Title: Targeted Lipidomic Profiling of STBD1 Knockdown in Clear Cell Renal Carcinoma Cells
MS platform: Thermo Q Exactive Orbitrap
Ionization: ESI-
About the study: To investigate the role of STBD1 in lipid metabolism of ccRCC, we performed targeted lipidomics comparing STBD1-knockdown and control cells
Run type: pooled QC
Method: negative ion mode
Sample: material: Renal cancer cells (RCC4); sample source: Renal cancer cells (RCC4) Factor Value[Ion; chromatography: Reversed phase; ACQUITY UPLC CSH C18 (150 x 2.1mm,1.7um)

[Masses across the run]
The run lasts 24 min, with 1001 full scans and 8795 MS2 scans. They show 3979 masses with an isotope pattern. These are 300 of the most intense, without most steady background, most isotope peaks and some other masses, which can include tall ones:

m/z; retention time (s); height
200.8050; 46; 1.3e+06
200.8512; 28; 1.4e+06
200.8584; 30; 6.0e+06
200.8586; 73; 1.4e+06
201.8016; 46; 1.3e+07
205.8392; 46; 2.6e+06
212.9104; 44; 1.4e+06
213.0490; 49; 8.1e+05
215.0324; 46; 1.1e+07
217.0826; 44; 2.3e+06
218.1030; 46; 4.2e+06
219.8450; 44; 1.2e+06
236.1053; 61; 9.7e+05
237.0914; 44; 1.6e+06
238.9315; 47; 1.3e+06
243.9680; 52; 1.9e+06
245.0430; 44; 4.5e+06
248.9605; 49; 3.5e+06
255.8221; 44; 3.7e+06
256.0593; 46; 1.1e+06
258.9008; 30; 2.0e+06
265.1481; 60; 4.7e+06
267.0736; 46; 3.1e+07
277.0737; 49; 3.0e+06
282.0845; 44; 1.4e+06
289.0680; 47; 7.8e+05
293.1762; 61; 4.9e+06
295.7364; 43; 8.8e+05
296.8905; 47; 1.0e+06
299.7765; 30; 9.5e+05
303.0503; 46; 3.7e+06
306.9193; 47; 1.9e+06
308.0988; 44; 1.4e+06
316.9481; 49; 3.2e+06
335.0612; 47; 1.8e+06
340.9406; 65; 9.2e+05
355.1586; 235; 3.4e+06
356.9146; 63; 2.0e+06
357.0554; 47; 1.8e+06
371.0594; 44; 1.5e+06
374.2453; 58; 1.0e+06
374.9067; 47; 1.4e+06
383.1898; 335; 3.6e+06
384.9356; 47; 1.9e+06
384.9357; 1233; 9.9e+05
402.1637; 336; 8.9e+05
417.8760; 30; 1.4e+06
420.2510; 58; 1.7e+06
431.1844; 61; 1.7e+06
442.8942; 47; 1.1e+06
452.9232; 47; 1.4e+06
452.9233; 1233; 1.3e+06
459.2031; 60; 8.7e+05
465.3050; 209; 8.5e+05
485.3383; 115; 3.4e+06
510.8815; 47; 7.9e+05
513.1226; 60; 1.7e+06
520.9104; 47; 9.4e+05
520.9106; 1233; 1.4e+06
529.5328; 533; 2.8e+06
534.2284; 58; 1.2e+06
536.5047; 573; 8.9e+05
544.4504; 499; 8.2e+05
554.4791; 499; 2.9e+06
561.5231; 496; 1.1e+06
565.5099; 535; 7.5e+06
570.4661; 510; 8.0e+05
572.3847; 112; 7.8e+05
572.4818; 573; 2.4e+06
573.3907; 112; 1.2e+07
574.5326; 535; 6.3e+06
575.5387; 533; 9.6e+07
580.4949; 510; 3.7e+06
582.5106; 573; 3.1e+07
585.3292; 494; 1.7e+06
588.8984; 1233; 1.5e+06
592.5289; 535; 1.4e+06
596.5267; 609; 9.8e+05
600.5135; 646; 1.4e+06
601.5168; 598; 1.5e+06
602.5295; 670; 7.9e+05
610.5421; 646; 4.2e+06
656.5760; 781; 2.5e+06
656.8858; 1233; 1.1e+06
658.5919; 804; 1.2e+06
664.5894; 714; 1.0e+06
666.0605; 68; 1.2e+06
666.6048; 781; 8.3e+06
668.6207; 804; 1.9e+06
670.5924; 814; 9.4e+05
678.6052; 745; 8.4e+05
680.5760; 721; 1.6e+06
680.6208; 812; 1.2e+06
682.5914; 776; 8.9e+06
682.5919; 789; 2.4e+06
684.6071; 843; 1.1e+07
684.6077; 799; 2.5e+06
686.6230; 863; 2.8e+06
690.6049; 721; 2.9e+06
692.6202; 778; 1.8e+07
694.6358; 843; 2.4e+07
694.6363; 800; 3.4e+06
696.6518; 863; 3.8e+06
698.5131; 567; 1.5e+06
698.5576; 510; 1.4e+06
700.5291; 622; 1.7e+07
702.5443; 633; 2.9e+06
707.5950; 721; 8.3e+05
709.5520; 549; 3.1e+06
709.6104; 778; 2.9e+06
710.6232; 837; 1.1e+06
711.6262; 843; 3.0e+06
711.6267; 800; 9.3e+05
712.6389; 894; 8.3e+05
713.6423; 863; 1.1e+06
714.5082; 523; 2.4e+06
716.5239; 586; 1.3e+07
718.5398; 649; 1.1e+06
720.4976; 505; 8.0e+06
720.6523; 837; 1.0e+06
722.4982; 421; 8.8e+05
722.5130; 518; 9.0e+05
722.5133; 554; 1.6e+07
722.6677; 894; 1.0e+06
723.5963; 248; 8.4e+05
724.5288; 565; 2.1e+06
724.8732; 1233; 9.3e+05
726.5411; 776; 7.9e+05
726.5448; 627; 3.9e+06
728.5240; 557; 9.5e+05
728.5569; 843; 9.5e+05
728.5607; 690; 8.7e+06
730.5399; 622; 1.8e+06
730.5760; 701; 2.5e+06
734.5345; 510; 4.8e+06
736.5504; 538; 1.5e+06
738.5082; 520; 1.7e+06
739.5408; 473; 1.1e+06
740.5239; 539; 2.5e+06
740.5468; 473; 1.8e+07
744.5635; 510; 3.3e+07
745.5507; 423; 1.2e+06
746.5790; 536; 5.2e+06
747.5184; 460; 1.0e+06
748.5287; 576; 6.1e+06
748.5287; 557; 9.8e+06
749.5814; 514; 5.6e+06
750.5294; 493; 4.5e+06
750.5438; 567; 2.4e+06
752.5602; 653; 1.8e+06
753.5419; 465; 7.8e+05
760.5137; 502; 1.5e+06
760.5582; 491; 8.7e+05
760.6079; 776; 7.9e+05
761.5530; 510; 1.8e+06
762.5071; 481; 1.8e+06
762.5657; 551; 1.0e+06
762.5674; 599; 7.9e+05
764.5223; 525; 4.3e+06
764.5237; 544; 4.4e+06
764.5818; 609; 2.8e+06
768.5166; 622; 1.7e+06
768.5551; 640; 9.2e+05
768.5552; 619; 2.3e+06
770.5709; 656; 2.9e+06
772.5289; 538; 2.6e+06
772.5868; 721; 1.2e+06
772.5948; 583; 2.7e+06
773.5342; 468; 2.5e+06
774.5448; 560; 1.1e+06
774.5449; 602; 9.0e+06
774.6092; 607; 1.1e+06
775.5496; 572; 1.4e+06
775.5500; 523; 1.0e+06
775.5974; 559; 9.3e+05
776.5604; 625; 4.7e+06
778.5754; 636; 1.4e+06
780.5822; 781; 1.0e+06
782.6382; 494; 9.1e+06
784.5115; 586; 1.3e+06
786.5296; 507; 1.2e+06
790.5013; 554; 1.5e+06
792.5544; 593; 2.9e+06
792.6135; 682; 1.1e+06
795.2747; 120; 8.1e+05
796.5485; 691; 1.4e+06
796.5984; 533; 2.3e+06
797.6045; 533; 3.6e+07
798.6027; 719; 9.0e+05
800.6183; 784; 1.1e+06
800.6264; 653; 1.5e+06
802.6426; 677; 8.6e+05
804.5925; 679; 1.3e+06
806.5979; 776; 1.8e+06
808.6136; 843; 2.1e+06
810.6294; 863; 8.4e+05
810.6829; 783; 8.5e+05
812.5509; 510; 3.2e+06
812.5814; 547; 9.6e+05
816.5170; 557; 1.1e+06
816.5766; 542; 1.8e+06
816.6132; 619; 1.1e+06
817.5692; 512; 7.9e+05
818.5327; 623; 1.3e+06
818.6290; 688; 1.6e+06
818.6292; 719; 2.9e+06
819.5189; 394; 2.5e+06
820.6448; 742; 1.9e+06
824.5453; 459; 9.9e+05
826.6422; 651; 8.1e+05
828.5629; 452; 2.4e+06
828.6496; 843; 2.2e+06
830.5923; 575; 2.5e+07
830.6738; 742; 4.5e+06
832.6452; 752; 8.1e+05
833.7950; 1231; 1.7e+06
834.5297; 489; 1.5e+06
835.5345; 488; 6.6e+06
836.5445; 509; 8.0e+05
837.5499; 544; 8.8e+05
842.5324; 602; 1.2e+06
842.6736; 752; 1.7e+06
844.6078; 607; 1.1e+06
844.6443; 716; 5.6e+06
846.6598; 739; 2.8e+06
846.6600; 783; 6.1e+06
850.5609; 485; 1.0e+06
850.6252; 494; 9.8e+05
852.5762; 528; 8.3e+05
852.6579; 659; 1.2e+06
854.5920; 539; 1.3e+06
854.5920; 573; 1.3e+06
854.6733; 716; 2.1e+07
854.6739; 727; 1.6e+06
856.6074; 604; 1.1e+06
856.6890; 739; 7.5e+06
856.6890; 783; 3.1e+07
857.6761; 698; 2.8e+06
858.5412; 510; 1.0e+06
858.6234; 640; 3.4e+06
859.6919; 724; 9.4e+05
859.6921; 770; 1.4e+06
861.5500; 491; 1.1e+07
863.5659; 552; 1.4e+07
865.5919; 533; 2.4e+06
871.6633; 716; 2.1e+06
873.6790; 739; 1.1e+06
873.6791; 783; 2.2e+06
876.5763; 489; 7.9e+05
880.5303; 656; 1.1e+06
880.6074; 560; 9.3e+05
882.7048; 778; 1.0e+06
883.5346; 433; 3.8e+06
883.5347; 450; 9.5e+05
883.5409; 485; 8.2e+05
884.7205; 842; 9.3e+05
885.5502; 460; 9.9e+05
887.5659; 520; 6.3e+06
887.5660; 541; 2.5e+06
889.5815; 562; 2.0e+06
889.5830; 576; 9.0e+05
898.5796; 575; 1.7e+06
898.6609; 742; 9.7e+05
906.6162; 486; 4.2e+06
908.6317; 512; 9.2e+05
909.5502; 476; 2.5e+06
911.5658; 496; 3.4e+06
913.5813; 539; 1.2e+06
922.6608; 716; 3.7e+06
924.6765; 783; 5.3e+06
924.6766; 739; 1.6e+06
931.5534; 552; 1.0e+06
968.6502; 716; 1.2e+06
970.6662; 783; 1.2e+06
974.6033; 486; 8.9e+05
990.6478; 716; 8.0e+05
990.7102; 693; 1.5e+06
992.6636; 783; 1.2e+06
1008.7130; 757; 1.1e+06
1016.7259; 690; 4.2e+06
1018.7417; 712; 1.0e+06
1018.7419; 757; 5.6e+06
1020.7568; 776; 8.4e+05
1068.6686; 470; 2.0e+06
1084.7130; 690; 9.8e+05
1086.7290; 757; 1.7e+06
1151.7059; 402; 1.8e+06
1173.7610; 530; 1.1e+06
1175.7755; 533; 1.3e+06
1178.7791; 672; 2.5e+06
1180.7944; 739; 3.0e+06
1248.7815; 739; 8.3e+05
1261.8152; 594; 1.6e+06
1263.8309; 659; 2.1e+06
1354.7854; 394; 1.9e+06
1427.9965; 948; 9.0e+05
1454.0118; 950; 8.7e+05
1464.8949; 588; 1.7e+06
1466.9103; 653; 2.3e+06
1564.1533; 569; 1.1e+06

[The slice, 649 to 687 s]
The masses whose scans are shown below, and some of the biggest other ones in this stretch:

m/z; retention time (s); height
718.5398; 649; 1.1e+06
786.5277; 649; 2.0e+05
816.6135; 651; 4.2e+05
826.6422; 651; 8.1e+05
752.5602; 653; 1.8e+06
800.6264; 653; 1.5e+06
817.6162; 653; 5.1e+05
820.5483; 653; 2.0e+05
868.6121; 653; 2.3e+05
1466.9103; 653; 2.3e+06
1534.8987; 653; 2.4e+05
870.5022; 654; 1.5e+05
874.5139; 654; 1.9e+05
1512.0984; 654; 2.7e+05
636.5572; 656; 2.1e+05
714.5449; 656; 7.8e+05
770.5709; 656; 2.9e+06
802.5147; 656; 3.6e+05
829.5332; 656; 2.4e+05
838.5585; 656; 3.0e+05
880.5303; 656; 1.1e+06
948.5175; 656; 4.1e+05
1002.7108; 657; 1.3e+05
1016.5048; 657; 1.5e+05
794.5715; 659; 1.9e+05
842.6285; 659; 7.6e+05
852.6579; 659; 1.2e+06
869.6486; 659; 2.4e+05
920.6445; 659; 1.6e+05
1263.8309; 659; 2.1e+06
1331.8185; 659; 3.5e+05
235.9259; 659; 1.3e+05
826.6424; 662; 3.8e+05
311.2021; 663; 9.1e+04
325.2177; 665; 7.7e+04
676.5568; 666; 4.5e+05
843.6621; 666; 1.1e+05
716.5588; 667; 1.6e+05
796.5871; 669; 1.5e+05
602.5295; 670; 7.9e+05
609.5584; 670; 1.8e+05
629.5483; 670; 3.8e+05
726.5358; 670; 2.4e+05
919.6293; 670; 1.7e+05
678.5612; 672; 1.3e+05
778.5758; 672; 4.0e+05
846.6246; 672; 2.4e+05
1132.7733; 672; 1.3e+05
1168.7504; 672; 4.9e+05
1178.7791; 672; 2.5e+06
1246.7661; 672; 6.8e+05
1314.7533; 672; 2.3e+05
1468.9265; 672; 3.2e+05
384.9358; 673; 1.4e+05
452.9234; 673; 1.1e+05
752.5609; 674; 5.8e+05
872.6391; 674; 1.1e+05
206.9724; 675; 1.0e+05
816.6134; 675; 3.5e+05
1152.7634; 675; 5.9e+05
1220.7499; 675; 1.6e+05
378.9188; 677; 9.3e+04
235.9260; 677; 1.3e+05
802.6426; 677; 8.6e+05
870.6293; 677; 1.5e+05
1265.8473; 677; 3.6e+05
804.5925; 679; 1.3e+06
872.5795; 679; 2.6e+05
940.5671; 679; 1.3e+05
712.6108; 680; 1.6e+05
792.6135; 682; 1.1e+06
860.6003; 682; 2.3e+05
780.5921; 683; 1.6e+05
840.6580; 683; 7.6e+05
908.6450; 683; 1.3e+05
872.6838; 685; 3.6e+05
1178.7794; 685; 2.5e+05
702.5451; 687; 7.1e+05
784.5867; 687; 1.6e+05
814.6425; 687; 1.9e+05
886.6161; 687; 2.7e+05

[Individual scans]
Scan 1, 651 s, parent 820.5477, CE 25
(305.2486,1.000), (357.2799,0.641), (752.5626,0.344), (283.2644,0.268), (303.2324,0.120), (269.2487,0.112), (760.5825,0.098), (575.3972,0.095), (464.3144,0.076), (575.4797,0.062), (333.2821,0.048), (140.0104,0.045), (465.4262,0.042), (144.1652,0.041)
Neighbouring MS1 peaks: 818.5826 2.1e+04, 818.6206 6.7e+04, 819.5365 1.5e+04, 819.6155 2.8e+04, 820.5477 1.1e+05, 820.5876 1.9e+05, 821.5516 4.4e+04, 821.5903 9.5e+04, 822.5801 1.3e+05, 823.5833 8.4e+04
A weak lead: PE O-38:4, C43H80NO7P, [M-H+HCOONa]-. Another ion of the same compound would help confirm this. The spectrum may be mixed.
Annotated peaks: m/z 357.2799 C24H37O2- | m/z 305.2486 C20H33O2- | m/z 303.2324 C20H31O2- | m/z 283.2644 C18H35O2- | m/z 269.2487 C17H33O2-

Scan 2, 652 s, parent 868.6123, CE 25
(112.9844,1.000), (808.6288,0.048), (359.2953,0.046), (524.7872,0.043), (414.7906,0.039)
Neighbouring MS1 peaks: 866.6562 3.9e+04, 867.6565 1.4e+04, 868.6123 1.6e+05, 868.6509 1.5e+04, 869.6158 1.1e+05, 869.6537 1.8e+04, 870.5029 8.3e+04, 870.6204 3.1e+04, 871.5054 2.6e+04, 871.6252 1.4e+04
Ion formula probably C46H87NNaO12-. Another ion of the same compound would help confirm this.

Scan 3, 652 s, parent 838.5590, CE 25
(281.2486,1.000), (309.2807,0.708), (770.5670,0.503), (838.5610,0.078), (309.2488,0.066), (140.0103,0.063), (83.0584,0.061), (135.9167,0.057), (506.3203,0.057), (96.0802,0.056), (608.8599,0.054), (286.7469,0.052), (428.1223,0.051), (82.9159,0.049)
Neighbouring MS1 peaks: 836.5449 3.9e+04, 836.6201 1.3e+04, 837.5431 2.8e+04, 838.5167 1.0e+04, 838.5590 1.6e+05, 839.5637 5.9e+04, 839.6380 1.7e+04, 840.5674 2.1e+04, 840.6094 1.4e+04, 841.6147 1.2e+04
Likely the lipid PE 38:2 (C43H82NO8P, [M-H+HCOONa]-). Another ion of the same compound would help confirm this.
Annotated peaks: m/z 838.5610 precursor | m/z 309.2807 C20H37O2- | m/z 281.2486 C18H33O2- | m/z 96.0802 C4H11NNa-

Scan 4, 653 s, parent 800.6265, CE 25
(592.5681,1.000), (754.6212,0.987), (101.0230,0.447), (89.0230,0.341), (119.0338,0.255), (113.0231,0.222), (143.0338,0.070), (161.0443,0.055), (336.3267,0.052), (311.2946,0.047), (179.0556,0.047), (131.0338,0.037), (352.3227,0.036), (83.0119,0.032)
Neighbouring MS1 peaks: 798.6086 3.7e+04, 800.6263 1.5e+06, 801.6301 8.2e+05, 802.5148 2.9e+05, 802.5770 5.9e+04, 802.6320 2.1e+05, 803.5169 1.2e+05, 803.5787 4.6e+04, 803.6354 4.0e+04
The ion is C45H86NO10-.
Annotated peaks: m/z 754.6212 C44H84NO8- | m/z 592.5681 C38H74NO3- | m/z 336.3267 C22H42NO- | m/z 311.2946 C20H39O2- | m/z 179.0556 C6H11O6-

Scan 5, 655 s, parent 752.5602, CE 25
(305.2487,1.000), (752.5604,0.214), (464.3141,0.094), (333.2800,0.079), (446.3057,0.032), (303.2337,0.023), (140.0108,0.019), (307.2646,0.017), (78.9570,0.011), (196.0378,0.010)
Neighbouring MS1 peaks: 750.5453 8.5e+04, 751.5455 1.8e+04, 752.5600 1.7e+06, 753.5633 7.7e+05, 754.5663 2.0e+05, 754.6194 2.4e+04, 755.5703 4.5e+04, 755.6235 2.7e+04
Appears at about the same time as scan 1, and together they fit one molecule, C43H80NO7P, as [M-H+HCOONa]- there and [M-H]- here. The ion is then C43H79NO7P-.
Annotated peaks: m/z 752.5604 precursor | m/z 464.3141 C23H47NO6P- | m/z 333.2800 C22H37O2- | m/z 305.2487 C20H33O2-

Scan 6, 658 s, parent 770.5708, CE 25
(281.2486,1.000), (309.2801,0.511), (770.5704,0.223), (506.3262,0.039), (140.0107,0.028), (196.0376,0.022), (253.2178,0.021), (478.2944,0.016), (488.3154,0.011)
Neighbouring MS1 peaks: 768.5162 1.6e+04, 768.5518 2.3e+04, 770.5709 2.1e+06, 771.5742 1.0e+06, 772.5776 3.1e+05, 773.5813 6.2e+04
Appears at about the same time as scan 3, and together they fit one molecule, C43H82NO8P, as [M-H+HCOONa]- there and [M-H]- here. [M-H]- of PE 18:1_20:1, C43H82NO8P (rule-based lipid annotation). Chain lengths come from the fragments; sn-positions and double-bond positions are open.
Annotated peaks: m/z 770.5704 precursor | m/z 309.2801 C20H37O2- | m/z 281.2486 C18H33O2-

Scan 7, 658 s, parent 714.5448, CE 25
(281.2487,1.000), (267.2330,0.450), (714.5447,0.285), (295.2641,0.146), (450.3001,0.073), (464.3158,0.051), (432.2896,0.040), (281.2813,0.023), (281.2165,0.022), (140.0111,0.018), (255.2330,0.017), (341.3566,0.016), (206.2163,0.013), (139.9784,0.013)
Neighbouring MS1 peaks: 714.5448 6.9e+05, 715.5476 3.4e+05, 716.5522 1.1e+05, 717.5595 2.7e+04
The ion is C40H77NO7P-. Class: Glycerophospholipids.
Annotated peaks: m/z 714.5447 precursor | m/z 464.3158 C23H47NO6P- | m/z 450.3001 C22H45NO6P- | m/z 295.2641 C19H35O2- | m/z 281.2487 C18H33O2- | m/z 267.2330 C17H31O2-

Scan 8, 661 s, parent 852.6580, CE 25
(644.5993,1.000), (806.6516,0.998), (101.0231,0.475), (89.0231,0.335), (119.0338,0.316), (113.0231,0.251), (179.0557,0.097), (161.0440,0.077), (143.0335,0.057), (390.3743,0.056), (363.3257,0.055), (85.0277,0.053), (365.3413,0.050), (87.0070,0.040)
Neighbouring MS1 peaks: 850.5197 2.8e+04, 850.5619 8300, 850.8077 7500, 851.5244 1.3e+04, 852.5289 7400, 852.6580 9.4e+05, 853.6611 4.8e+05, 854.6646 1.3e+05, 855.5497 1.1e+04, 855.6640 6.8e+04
The ion is C49H90NO10-. Class: Sphingolipids.
Annotated peaks: m/z 806.6516 C48H88NO8- | m/z 644.5993 C42H78NO3- | m/z 390.3743 C26H48NO- | m/z 363.3257 C24H43O2- | m/z 179.0557 C6H11O6-

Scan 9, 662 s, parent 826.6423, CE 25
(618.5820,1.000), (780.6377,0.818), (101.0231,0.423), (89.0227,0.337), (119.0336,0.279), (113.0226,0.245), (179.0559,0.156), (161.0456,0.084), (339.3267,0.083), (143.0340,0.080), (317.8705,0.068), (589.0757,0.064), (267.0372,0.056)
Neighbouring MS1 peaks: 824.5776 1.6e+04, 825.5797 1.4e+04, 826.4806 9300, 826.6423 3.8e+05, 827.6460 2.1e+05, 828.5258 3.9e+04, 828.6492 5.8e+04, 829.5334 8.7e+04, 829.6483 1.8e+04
The ion is C47H88NO10-.
Annotated peaks: m/z 780.6377 C46H86NO8- | m/z 618.5820 C40H76NO3- | m/z 339.3267 C22H43O2- | m/z 179.0559 C6H11O6- | m/z 161.0456 C6H9O5- | m/z 143.0340 C6H7O4-

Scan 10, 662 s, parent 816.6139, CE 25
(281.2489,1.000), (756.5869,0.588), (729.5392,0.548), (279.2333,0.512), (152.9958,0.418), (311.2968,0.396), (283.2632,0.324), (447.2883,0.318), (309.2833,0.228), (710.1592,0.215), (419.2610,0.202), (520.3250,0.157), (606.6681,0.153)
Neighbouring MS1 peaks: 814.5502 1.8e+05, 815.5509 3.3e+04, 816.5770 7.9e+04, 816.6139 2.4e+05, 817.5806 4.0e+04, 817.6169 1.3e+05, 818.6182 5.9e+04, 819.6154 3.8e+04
A weak lead: PC O-36:2, C44H86NO7P, [M+HCOO]-.
Annotated peaks: m/z 447.2883 C23H44O6P- | m/z 283.2632 C18H35O2- | m/z 281.2489 C18H33O2- | m/z 279.2333 C18H31O2- | m/z 152.9958 C3H6O5P-

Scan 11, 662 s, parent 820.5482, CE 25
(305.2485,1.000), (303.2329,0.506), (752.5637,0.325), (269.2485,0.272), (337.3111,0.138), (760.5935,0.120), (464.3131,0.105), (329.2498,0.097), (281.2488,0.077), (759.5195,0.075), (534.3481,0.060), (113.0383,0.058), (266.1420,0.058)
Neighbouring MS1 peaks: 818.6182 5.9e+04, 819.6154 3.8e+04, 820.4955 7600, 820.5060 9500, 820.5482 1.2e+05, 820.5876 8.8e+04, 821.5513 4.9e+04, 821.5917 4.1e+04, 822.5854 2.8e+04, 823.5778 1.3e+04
A weak lead: PE O-38:4, C43H80NO7P, [M-H+HCOONa]-. Another ion of the same compound would help confirm this.
Annotated peaks: m/z 464.3131 C21H48NNaO6P- | m/z 337.3111 C22H41O2- | m/z 305.2485 C20H33O2- | m/z 303.2329 C20H31O2- | m/z 281.2488 C18H33O2- | m/z 269.2485 C17H33O2- | m/z 113.0383 C2H10O3P-

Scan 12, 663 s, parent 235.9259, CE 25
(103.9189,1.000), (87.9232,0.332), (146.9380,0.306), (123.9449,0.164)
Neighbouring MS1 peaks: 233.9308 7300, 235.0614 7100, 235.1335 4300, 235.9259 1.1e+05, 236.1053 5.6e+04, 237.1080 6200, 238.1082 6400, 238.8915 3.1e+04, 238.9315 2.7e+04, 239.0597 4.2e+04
Reads as inorganic or metal-containing ion.

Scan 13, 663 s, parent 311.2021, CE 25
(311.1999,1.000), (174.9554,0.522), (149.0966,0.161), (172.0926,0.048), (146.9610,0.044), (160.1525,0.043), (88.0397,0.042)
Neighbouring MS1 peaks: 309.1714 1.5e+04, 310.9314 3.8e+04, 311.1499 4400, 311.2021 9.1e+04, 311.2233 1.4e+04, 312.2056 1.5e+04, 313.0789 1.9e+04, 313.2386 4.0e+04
Ion formula probably C21H27O2-.

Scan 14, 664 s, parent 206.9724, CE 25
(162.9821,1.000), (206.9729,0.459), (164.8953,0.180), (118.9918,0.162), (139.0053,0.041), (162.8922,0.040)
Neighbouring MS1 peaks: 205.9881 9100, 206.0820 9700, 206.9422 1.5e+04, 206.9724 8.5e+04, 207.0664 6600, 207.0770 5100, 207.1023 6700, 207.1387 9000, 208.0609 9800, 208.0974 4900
Reads as inorganic or metal-containing ion.

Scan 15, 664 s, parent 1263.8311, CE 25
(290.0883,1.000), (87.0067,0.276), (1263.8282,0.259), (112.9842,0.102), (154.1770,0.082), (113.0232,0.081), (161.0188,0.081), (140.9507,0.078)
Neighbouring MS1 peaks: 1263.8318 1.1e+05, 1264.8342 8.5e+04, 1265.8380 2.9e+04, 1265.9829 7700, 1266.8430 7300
Ion formula probably C65H119N2O21-. A better scan would help confirm this.
Annotated peaks: m/z 1263.8282 precursor | m/z 290.0883 C11H16NO8-

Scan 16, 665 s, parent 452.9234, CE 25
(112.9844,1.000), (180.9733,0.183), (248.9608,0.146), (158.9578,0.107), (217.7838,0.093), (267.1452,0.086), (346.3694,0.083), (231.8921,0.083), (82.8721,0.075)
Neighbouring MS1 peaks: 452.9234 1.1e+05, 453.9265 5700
Reads as salt cluster ion (C7H3O10F6Na4-).

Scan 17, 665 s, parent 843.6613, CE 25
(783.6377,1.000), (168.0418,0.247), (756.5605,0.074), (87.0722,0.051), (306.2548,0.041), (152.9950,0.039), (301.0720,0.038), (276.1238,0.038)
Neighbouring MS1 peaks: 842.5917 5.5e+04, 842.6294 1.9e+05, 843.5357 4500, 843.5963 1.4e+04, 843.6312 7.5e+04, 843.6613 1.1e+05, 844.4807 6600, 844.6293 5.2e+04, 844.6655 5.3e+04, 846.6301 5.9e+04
Level 3: SM 41:2;O2 | C46H91N2O6P | [M+HCOO]-.
Annotated peaks: m/z 783.6377 C45H88N2O6P- | m/z 168.0418 C8H8O4-•

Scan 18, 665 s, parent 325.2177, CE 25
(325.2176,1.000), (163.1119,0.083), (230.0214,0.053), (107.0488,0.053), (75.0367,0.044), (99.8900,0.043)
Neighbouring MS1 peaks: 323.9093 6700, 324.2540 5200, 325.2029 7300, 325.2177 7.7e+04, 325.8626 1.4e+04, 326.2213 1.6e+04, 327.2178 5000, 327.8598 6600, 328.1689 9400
The ion is C22H29O2-. A better scan would help confirm this.

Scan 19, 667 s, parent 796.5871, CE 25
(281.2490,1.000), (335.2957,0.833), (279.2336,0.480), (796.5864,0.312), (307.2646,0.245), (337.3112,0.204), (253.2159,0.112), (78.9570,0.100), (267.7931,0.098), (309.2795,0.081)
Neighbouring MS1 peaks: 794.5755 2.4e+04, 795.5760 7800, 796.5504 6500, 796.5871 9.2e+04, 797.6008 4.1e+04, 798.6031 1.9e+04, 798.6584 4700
C45H83NO8P-; most likely C45H84NO8P as [M-H]-. No structure assigned. Class: Glycerophospholipids.
Annotated peaks: m/z 796.5864 precursor | m/z 337.3112 C22H41O2- | m/z 335.2957 C22H39O2- | m/z 309.2795 C20H37O2- | m/z 307.2646 C20H35O2- | m/z 281.2490 C18H33O2- | m/z 279.2336 C18H31O2-

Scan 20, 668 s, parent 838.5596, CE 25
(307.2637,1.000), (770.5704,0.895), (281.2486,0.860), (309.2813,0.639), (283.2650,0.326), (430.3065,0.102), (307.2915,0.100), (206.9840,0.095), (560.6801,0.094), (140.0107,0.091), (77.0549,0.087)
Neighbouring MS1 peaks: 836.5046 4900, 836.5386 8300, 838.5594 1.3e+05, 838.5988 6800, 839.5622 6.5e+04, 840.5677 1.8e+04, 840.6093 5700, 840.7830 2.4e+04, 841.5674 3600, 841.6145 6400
Likely the lipid PE 38:2 (C43H82NO8P, [M-H+HCOONa]-). Another ion of the same compound would help confirm this.
Annotated peaks: m/z 770.5704 C43H81NO8P- | m/z 430.3065 C21H46NNaO4P- | m/z 307.2637 C20H35O2- | m/z 283.2650 C18H35O2- | m/z 281.2486 C18H33O2-

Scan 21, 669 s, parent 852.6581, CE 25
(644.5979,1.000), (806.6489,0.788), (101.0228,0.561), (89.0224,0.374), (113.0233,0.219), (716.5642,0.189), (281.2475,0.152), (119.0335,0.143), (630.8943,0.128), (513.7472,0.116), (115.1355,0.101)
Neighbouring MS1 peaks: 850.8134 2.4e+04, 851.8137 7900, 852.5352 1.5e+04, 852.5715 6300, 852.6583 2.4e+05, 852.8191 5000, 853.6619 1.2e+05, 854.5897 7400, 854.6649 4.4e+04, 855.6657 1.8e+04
The ion is C49H90NO10-.

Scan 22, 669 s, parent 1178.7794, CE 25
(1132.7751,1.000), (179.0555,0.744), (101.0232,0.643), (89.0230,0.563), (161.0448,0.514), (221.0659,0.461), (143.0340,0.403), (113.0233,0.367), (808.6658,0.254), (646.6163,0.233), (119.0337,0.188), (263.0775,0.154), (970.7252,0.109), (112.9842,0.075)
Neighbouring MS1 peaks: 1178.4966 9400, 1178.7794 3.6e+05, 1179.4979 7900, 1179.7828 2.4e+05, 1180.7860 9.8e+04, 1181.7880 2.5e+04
The ion is C61H112NO20-. Class: Sphingolipids.
Annotated peaks: m/z 1132.7751 C60H110NO18- | m/z 808.6658 C48H90NO8- | m/z 263.0775 C10H15O8- | m/z 221.0659 C8H13O7- | m/z 179.0555 C6H11O6- | m/z 161.0448 C6H9O5- | m/z 143.0340 C6H7O4-

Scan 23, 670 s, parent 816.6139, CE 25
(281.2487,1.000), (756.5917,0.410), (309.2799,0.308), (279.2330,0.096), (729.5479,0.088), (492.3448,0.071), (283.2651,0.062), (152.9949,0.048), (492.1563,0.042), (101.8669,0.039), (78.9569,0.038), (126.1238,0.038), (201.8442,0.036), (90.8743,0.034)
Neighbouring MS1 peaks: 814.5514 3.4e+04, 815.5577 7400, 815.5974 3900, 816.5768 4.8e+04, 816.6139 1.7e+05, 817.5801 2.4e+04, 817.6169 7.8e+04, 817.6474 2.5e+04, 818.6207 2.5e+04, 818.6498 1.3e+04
A weak lead: PC O-36:2, C44H86NO7P, [M+HCOO]-.
Annotated peaks: m/z 756.5917 C43H83NO7P- | m/z 492.3448 C25H51NO6P- | m/z 309.2799 C20H37O2- | m/z 283.2651 C18H35O2- | m/z 281.2487 C18H33O2- | m/z 279.2330 C18H31O2- | m/z 152.9949 C3H6O5P-

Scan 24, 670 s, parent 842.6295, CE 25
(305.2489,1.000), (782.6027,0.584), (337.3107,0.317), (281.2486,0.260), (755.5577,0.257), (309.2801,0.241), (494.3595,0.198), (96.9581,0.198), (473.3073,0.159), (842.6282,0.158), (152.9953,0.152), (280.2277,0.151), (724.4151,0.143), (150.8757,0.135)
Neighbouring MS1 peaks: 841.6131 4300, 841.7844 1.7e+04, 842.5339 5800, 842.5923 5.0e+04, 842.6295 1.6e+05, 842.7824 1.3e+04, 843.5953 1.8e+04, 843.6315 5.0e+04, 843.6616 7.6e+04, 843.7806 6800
Appears at about the same time as scan 8, and the two masses fit one molecule, C48H89NO8, as [M+HCOO]- there and [M+Cl]- here. From this scan alone: A weak lead: PC O-38:3, C46H88NO7P, [M+HCOO]-.
Annotated peaks: m/z 842.6282 precursor | m/z 755.5577 C43H80O8P- | m/z 337.3107 C22H41O2- | m/z 309.2801 C20H37O2- | m/z 305.2489 C20H33O2- | m/z 281.2486 C18H33O2- | m/z 280.2277 C17H30NO2- | m/z 152.9953 C3H6O5P-

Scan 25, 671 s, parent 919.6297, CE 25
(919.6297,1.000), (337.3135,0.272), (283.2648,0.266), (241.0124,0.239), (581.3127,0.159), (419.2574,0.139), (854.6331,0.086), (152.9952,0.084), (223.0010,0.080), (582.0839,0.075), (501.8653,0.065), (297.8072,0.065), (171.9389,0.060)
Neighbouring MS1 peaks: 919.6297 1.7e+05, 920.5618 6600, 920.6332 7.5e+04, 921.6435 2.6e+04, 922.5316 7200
The ion is C49H92O13P-. A better scan would help confirm this.
Annotated peaks: m/z 919.6297 precursor | m/z 419.2574 C21H40O6P- | m/z 283.2648 C18H35O2- | m/z 241.0124 C6H10O8P- | m/z 223.0010 C6H8O7P- | m/z 152.9952 C3H6O5P-

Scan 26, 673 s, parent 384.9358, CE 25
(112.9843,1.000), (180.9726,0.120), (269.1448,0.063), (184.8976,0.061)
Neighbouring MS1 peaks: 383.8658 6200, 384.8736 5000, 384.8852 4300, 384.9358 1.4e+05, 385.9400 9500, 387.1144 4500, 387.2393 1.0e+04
Reads as inorganic or metal-containing ion.

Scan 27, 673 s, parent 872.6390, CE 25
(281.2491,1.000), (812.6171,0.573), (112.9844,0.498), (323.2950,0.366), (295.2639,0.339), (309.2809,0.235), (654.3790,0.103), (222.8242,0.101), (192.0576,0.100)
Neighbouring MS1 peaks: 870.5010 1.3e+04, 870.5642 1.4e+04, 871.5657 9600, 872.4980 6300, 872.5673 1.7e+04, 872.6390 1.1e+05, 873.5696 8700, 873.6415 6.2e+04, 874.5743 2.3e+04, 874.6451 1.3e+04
Level 3: PC 39:2 | C47H90NO8P | [M+HCOO]-.
Annotated peaks: m/z 812.6171 C46H87NO8P- | m/z 323.2950 C21H39O2- | m/z 295.2639 C19H35O2- | m/z 281.2491 C18H33O2-

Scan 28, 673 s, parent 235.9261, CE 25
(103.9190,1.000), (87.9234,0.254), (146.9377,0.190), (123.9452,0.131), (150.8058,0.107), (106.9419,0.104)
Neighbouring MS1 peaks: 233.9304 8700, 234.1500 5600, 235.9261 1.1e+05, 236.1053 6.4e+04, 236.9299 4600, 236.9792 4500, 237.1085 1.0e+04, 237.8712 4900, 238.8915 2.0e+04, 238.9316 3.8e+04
Reads as inorganic or metal-containing ion.

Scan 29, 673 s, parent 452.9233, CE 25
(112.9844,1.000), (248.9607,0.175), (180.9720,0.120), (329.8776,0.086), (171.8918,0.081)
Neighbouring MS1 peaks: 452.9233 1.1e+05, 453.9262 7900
Reads as salt cluster ion (C7H7O14Na6-).

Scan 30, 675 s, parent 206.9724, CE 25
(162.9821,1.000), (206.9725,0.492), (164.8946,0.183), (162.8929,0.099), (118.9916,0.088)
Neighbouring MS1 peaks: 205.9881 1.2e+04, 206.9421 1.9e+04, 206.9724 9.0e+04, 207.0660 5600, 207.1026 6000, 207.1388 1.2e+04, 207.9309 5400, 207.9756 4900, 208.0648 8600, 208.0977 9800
Reads as inorganic or metal-containing ion.

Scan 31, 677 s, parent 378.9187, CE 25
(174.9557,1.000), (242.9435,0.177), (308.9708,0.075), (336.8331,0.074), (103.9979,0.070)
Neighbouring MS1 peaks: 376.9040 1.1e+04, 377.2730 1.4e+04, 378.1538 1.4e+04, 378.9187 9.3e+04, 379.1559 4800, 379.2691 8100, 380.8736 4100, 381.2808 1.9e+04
Reads as inorganic or metal-containing ion.

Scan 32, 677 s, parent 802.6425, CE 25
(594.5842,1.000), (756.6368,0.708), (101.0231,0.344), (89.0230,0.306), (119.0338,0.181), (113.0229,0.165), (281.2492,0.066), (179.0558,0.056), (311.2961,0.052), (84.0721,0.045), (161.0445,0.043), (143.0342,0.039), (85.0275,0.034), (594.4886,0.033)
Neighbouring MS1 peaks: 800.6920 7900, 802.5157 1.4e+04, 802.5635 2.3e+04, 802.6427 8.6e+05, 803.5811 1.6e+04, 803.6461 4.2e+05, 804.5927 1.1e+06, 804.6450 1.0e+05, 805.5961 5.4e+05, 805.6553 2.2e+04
The ion is C45H88NO10-.
Annotated peaks: m/z 756.6368 C44H86NO8- | m/z 594.5842 C38H76NO3- | m/z 311.2961 C20H39O2- | m/z 281.2492 C18H33O2- | m/z 179.0558 C6H11O6- | m/z 161.0445 C6H9O5-

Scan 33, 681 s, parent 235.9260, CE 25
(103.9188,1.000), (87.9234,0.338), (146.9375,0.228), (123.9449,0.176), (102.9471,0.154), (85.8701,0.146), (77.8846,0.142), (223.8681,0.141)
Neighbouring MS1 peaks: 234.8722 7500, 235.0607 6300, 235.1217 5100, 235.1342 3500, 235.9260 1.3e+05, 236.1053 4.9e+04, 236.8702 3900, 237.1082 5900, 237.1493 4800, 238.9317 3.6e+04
Reads as inorganic or metal-containing ion.

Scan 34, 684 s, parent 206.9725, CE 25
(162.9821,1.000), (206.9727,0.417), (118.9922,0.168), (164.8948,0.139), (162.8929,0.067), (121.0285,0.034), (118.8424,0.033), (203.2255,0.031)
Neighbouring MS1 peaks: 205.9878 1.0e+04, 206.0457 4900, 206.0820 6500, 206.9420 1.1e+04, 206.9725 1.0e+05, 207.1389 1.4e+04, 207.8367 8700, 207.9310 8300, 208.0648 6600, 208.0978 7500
Reads as inorganic or metal-containing ion.

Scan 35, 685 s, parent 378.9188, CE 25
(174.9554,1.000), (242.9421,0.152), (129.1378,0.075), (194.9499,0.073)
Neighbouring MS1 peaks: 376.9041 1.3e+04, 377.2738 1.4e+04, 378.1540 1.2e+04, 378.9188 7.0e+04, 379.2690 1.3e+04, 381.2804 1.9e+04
Reads as inorganic or metal-containing ion.

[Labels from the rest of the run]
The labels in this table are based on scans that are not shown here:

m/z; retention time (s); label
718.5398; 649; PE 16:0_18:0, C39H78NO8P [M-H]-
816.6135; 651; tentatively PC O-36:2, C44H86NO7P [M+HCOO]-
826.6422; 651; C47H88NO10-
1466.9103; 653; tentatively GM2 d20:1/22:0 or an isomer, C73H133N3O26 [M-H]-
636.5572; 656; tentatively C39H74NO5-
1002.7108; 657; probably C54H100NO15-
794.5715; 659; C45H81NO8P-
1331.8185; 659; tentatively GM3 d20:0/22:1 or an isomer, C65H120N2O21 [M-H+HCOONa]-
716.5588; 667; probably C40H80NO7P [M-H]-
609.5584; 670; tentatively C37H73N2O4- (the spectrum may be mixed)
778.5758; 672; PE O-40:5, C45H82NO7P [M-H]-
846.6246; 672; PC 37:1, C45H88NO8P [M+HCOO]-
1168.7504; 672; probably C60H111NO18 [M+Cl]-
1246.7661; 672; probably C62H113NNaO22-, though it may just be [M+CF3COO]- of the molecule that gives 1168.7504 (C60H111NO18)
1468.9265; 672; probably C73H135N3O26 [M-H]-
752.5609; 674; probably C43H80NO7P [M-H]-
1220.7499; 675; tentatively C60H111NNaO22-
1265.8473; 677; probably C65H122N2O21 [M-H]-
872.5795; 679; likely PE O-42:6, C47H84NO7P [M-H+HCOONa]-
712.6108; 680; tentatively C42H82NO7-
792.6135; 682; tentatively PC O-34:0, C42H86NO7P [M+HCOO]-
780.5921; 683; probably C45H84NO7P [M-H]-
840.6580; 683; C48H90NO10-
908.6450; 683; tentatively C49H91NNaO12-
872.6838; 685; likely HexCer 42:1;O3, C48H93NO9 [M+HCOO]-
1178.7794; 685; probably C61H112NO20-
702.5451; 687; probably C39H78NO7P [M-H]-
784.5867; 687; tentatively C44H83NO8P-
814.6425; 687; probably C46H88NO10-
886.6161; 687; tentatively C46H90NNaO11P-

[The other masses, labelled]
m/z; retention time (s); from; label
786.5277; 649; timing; probably [M-H+HCOONa]- of the molecule that gives 718.5398 (PE 16:0_18:0)
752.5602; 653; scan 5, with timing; probably [M-H]- of the molecule that gives 820.5483 (tentatively PE O-38:4)
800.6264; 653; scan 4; C45H86NO10-, which with 817.6162 and 868.6121 fits [M+HCOO]- of C44H85NO8
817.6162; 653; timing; probably [M+NO3]- of the molecule that gives 800.6264 (C44H85NO8)
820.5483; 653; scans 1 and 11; tentatively PE O-38:4, C43H80NO7P [M-H+HCOONa]- (the spectrum may be mixed)
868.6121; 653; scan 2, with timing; probably [M+HCOO+HCOONa]- of the molecule that gives 800.6264 (C44H85NO8)
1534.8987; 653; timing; probably [M-H+HCOONa]- of the molecule that gives 1466.9103 (tentatively GM2 d20:1/22:0 or an isomer)
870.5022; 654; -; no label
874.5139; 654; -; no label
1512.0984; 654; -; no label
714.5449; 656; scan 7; C40H77NO7P-
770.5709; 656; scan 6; PE 18:1_20:1, C43H82NO8P [M-H]-
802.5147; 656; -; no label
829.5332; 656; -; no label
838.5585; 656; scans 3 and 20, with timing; probably [M-H+HCOONa]- of the molecule that gives 770.5709 (PE 18:1_20:1)
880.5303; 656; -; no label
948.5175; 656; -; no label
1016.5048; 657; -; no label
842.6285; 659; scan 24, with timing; tentatively PC O-38:3, C46H88NO7P [M+HCOO]-, though it may just be [M+Cl]- of the molecule that gives 852.6579 (C48H89NO8)
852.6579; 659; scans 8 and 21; C49H90NO10-, which with 869.6486 and 920.6445 fits [M+HCOO]- of C48H89NO8
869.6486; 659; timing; probably [M+NO3]- of the molecule that gives 852.6579 (C48H89NO8)
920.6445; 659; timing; probably [M+HCOO+HCOONa]- of the molecule that gives 852.6579 (C48H89NO8)
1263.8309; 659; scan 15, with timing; probably [M-H]- of the molecule that gives 1331.8185 (tentatively GM3 d20:0/22:1 or an isomer)
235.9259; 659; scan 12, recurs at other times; probably an inorganic or metal-containing ion (perhaps background, or a peak's tail)
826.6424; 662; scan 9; C47H88NO10-
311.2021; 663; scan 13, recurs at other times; tentatively C21H27O2- (perhaps background, or a peak's tail)
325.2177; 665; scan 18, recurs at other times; probably C22H29O2- (perhaps background, or a peak's tail)
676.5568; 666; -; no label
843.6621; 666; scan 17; SM 41:2;O2, C46H91N2O6P [M+HCOO]-
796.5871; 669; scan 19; probably C45H84NO8P [M-H]-
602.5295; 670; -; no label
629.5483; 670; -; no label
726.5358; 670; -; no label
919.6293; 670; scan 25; probably C49H92O13P-
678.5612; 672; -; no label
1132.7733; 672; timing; probably [M-H]- of the molecule that gives 1168.7504 (C60H111NO18)
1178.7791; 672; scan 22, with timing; probably [M+HCOO]- of the molecule that gives 1168.7504 (C60H111NO18)
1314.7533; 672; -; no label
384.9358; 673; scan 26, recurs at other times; probably an inorganic or metal-containing ion (perhaps background, or a peak's tail)
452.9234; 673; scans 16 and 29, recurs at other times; probably a salt cluster ion (perhaps background, or a peak's tail)
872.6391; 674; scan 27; PC 39:2, C47H90NO8P [M+HCOO]-
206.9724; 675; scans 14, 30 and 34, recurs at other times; probably an inorganic or metal-containing ion (perhaps background, or a peak's tail)
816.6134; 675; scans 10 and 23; tentatively PC O-36:2, C44H86NO7P [M+HCOO]-
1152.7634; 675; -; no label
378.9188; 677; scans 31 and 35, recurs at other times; probably an inorganic or metal-containing ion (perhaps background, or a peak's tail)
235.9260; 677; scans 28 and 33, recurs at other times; probably an inorganic or metal-containing ion (perhaps background, or a peak's tail)
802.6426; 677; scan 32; C45H88NO10-
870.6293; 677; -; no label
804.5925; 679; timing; probably [M-H]- of the molecule that gives 872.5795 (likely PE O-42:6)
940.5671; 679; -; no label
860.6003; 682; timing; probably [M+HCOO+HCOONa]- of the molecule that gives 792.6135 (tentatively PC O-34:0)

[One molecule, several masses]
- At 649 s, 2 masses probably come from one molecule, PE 16:0_18:0 (C39H78NO8P): 718.5398 [M-H]- and 786.5277 [M-H+HCOONa]-.
- At 653 s, 2 masses probably come from one molecule, tentatively PE O-38:4 (C43H80NO7P): 820.5483 [M-H+HCOONa]- and 752.5602 [M-H]-.
- At 653 s, 2 masses probably come from one molecule, tentatively GM2 d20:1/22:0 or an isomer (C73H133N3O26): 1466.9103 [M-H]- and 1534.8987 [M-H+HCOONa]-.
- At 653 s, 3 masses probably come from one molecule, C44H85NO8: 800.6264 [M+HCOO]-, 817.6162 [M+NO3]- and 868.6121 [M+HCOO+HCOONa]-.
- At 656 s, 2 masses probably come from one molecule, PE 18:1_20:1 (C43H82NO8P): 770.5709 [M-H]- and 838.5585 [M-H+HCOONa]-.
- At 659 s, 2 masses probably come from one molecule, tentatively GM3 d20:0/22:1 or an isomer (C65H120N2O21): 1331.8185 [M-H+HCOONa]- and 1263.8309 [M-H]-.
- At 659 s, 3 masses probably come from one molecule, C48H89NO8: 852.6579 [M+HCOO]-, 869.6486 [M+NO3]- and 920.6445 [M+HCOO+HCOONa]-.
- At 672 s, 3 masses probably come from one molecule, C60H111NO18: 1168.7504 [M+Cl]-, 1132.7733 [M-H]- and 1178.7791 [M+HCOO]-.
- At 679 s, 2 masses probably come from one molecule, likely PE O-42:6 (C47H84NO7P): 872.5795 [M-H+HCOONa]- and 804.5925 [M-H]-.
- At 682 s, 2 masses probably come from one molecule, tentatively PC O-34:0 (C42H86NO7P): 792.6135 [M+HCOO]- and 860.6003 [M+HCOO+HCOONa]-.